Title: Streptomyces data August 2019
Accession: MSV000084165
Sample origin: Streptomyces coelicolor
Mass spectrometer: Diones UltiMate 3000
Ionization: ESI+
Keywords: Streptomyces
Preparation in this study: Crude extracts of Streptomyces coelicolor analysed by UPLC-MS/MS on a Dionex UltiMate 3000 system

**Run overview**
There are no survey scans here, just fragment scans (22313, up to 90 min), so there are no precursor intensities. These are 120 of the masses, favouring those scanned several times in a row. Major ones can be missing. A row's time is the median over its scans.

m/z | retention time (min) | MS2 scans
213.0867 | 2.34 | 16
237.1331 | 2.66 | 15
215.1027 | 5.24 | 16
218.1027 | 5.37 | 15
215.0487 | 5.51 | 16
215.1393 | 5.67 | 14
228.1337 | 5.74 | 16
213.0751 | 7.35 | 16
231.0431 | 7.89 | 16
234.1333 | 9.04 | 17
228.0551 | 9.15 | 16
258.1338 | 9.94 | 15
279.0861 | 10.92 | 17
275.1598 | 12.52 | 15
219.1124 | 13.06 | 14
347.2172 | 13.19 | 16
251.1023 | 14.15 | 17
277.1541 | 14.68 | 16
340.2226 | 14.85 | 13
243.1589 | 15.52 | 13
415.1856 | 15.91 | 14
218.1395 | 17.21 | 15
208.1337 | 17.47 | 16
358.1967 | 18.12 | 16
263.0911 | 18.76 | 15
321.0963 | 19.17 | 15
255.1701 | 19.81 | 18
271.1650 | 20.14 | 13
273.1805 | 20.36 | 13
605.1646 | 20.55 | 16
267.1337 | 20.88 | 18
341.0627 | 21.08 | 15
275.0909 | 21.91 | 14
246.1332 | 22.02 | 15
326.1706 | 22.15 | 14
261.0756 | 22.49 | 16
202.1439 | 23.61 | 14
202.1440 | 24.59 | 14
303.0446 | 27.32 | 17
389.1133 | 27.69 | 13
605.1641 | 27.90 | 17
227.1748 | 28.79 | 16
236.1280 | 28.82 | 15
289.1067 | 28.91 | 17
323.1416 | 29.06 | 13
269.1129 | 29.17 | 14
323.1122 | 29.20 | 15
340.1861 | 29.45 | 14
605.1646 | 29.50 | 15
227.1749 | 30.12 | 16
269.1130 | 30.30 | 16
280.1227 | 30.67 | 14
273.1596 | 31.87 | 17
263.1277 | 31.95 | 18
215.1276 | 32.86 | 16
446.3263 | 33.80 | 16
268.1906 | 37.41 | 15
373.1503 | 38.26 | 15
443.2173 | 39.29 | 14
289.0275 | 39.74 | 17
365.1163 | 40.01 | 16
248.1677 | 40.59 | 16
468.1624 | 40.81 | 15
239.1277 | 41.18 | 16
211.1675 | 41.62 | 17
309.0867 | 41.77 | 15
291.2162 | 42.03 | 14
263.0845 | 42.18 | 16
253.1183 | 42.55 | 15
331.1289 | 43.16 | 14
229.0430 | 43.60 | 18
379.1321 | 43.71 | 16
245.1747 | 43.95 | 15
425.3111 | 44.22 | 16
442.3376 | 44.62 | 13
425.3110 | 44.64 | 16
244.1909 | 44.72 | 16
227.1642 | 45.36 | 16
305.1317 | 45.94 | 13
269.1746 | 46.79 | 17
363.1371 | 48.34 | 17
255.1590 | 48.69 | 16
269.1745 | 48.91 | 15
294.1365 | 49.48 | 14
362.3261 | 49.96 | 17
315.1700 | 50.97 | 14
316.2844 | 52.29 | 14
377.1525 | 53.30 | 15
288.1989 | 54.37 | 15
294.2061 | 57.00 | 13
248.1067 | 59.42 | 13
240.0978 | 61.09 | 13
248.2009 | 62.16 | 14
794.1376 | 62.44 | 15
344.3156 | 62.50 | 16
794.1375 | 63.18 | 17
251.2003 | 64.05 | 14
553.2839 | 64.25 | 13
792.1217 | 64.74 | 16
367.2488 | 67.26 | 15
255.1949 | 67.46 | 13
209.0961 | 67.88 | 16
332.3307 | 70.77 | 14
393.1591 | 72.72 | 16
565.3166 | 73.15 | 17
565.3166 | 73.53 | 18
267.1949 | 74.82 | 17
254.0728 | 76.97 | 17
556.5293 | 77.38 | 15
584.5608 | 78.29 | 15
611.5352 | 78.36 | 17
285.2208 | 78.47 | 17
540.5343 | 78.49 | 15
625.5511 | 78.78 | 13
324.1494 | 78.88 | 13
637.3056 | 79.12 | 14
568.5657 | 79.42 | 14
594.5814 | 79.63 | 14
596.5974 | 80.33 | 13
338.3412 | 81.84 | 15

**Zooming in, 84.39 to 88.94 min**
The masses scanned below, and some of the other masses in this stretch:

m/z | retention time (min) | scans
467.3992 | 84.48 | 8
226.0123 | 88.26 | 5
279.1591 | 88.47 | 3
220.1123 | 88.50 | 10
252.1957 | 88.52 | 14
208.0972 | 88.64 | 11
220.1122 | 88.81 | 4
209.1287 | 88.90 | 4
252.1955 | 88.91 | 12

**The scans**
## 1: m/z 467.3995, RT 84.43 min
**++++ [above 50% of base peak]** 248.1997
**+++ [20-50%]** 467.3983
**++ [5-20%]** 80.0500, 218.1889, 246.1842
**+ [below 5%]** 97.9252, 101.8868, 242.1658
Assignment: Formula candidates: C31H51N2O+, score 0.81. Top candidate: [M+H]+ of C31H50N2O. Under C31H51N2O+: fragment formulas: 248.1997 C16H26NO+, 246.1842 C16H24NO+, 218.1889 C15H24N+, 80.0500 C5H6N+.

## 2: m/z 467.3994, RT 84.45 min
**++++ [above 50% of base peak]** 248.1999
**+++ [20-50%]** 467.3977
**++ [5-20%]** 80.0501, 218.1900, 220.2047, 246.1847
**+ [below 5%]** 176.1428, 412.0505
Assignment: Formula candidates: C31H51N2O+, score 0.86. Top candidate: [M+H]+ of C31H50N2O. Under C31H51N2O+: peaks explained: 248.1999 C16H26NO+, 246.1847 C16H24NO+, 220.2047 C15H26N+, 218.1900 C15H24N+, 80.0501 C5H6N+.

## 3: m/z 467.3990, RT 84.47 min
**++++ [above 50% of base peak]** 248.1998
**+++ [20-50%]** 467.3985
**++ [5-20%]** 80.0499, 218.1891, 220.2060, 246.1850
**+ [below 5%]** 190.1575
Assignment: Formula candidates: C31H51N2O+, score 0.89. Top candidate: [M+H]+ of C31H50N2O. Under C31H51N2O+: assigned ions: 248.1998 C16H26NO+, 246.1850 C16H24NO+, 220.2060 C15H26N+, 218.1891 C15H24N+, 190.1575 C13H20N+, 80.0499 C5H6N+.

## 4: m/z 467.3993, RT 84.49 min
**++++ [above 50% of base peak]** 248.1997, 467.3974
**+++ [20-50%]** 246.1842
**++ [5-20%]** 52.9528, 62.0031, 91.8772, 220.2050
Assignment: Formula candidates: C31H51N2O+, score 0.86. Top candidate: [M+H]+ of C31H50N2O. Under C31H51N2O+: fragments: 248.1997 C16H26NO+, 246.1842 C16H24NO+, 220.2050 C15H26N+, 62.0031 C4N+.

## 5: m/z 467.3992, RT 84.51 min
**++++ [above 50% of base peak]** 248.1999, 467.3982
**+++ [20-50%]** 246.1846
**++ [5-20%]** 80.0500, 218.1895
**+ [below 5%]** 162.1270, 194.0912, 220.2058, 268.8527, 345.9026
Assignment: Formula candidates: C31H51N2O+, score 0.88. Top candidate: [M+H]+ of C31H50N2O. Under C31H51N2O+: fragments: 248.1999 C16H26NO+, 246.1846 C16H24NO+, 218.1895 C15H24N+, 80.0500 C5H6N+.

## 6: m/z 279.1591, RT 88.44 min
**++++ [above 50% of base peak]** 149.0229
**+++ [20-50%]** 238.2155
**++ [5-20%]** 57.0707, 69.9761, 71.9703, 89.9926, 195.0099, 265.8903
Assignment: Tentatively Dibutyl phthalate, CCCCOC(=O)c1ccccc1C(=O)OCCCC or a related isomer (C16H22O4, [M+H]+).
Peaks: m/z 149.0229 C8H5O3+; m/z 57.0707 C4H9+

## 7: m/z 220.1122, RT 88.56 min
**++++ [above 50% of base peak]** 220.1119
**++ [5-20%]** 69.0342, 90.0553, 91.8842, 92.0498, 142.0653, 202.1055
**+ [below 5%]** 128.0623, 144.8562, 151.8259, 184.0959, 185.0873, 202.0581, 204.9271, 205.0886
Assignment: Likely formula C16H13N ([M+H]+, ion C16H14N+).

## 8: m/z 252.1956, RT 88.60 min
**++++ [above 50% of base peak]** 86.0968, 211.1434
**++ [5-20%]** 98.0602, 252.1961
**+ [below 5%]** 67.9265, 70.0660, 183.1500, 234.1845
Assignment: Composition C15H26NO2+; not identified further. Much of the strong signal is not assigned to this ion.

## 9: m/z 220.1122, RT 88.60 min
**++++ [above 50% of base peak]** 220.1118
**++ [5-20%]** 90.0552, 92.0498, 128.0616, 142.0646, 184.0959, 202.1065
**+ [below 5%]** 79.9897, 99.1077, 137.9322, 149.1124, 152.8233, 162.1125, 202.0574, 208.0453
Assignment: Likely formula C16H13N ([M+H]+, ion C16H14N+).

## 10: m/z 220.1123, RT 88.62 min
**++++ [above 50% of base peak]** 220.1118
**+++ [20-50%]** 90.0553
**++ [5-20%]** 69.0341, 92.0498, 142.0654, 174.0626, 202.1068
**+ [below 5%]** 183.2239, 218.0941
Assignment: Likely formula C16H13N ([M+H]+, ion C16H14N+).

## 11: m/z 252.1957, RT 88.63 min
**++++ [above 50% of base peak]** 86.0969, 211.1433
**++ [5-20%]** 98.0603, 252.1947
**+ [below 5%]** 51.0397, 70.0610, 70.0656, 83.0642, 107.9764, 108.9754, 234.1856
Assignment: Tentative composition C15H26NO2+. A better scan would help confirm this. Much of the strong signal is not assigned to this ion.

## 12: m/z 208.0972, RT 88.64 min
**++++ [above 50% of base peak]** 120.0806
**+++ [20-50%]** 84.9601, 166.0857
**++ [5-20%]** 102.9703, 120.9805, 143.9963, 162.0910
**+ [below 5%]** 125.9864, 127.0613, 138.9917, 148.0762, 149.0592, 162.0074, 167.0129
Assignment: Tentatively N-acetylphenylalanine, CC(=O)NC(Cc1ccccc1)C(=O)O (C11H13NO3, [M+H]+).
Peaks: m/z 166.0857 C9H12NO2+; m/z 162.0910 C10H12NO+; m/z 120.0806 C8H10N+
Chance of each structure for C11H13NO3 [M+H]+: N-acetylphenylalanine, CC(=O)NC(Cc1ccccc1)C(=O)O: 52%; not listed: 48%

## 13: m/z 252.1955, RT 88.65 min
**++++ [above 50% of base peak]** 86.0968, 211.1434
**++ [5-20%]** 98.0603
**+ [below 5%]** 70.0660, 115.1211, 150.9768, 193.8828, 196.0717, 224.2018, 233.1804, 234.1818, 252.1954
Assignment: Tentative composition C15H26NO2+. A better scan would help confirm this. Much of the strong signal is not assigned to this ion.

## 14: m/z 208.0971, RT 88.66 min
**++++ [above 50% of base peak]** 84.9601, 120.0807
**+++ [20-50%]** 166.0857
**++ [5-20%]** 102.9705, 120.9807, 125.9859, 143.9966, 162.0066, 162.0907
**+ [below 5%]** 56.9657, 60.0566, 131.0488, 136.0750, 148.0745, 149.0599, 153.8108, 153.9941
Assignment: Tentatively N-acetylphenylalanine, CC(=O)NC(Cc1ccccc1)C(=O)O (C11H13NO3, [M+H]+).
Peaks: m/z 166.0857 C9H12NO2+; m/z 162.0907 C10H12NO+; m/z 120.0807 C8H10N+
Chance of each structure for C11H13NO3 [M+H]+: N-acetylphenylalanine, CC(=O)NC(Cc1ccccc1)C(=O)O: 52%; not listed: 48%

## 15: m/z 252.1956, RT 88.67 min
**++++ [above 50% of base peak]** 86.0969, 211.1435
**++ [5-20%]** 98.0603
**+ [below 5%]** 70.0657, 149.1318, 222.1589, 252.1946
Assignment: Composition C15H26NO2+; not identified further. Much of the strong signal is not assigned to this ion.

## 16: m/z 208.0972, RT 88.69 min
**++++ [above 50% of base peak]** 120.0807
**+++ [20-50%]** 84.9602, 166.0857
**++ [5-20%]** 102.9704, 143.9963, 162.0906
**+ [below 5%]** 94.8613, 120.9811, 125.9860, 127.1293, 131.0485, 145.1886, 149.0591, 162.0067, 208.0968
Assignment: Tentatively N-acetylphenylalanine, CC(=O)NC(Cc1ccccc1)C(=O)O (C11H13NO3, [M+H]+).
Peaks: m/z 208.0968 precursor; m/z 166.0857 C9H12NO2+; m/z 162.0906 C10H12NO+; m/z 120.0807 C8H10N+
Chance of each structure for C11H13NO3 [M+H]+: N-acetylphenylalanine, CC(=O)NC(Cc1ccccc1)C(=O)O: 52%; not listed: 48%

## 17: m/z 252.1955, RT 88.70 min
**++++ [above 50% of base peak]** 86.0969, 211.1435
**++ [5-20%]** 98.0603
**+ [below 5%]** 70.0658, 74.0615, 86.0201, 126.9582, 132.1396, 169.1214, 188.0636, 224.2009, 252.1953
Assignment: Tentative composition C15H26NO2+. A better scan would help confirm this. Much of the strong signal is not assigned to this ion.

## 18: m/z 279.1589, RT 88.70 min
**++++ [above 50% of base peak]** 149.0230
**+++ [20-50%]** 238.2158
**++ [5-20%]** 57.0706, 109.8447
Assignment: Likely formula C16H22O4 ([M+H]+, ion C16H23O4+). Likely class: Benzene and substituted derivatives.
Peaks: m/z 149.0230 C8H5O3+; m/z 57.0706 C4H9+

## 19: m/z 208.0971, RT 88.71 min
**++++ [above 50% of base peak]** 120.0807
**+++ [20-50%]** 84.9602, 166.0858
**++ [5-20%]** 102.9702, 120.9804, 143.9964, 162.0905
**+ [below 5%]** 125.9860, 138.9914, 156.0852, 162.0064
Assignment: Tentatively N-acetylphenylalanine, CC(=O)NC(Cc1ccccc1)C(=O)O (C11H13NO3, [M+H]+).
Peaks: m/z 166.0858 C9H12NO2+; m/z 162.0905 C10H12NO+; m/z 120.0807 C8H10N+
Chance of each structure for C11H13NO3 [M+H]+: N-acetylphenylalanine, CC(=O)NC(Cc1ccccc1)C(=O)O: 52%; not listed: 48%

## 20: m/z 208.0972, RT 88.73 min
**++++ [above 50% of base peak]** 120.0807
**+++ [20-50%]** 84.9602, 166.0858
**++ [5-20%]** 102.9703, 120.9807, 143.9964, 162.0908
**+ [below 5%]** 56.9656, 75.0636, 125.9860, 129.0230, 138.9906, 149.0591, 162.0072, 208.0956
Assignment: Tentatively N-acetylphenylalanine, CC(=O)NC(Cc1ccccc1)C(=O)O (C11H13NO3, [M+H]+). Likely class: Carboxylic acids and derivatives.
Peaks: m/z 208.0956 precursor; m/z 166.0858 C9H12NO2+; m/z 162.0908 C10H12NO+; m/z 120.0807 C8H10N+
Chance of each structure for C11H13NO3 [M+H]+: N-acetylphenylalanine, CC(=O)NC(Cc1ccccc1)C(=O)O: 52%; not listed: 48%

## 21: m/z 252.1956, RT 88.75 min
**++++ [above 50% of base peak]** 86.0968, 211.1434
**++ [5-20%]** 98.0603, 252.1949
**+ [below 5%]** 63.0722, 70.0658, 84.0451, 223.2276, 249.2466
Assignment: Composition C15H26NO2+; not identified further. Much of the strong signal is not assigned to this ion.

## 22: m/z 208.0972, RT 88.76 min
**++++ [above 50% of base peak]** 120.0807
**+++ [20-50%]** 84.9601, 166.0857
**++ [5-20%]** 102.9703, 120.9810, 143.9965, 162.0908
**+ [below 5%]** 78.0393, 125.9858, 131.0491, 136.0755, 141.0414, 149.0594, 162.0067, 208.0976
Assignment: Tentatively N-acetylphenylalanine, CC(=O)NC(Cc1ccccc1)C(=O)O (C11H13NO3, [M+H]+).
Peaks: m/z 208.0976 precursor; m/z 166.0857 C9H12NO2+; m/z 162.0908 C10H12NO+; m/z 120.0807 C8H10N+
Chance of each structure for C11H13NO3 [M+H]+: N-acetylphenylalanine, CC(=O)NC(Cc1ccccc1)C(=O)O: 52%; not listed: 48%

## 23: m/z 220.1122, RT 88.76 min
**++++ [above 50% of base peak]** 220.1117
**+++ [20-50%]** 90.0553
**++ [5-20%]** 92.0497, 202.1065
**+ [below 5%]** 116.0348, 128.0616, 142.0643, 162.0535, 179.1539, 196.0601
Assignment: Composition C16H14N+; not identified further. A better scan would help confirm this.

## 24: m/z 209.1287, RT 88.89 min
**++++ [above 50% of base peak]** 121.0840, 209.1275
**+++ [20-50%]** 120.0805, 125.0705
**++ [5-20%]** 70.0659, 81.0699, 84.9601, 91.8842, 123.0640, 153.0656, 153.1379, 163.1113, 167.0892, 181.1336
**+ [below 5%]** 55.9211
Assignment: Tentative composition C11H17N2O2+.

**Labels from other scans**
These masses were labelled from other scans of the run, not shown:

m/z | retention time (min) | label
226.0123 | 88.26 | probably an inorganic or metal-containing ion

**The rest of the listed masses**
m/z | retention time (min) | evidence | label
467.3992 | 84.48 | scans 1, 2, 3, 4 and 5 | unknown
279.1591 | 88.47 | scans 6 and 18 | tentatively Dibutyl phthalate or an isomer, C16H22O4 [M+H]+, usually a lab contaminant
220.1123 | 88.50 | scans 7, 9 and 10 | probably C16H13N [M+H]+
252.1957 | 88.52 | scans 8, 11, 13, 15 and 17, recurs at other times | probably C15H26NO2+ (the spectrum may be mixed) (perhaps background, or a peak's tail)
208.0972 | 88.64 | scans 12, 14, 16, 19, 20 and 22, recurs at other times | tentatively N-acetylphenylalanine, C11H13NO3 [M+H]+ (perhaps background, or a peak's tail)
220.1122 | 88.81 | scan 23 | probably C16H14N+
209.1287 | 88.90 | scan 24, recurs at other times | tentatively C11H17N2O2+ (perhaps background, or a peak's tail)
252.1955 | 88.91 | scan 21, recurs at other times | probably C15H26NO2+ (the spectrum may be mixed) (perhaps background, or a peak's tail)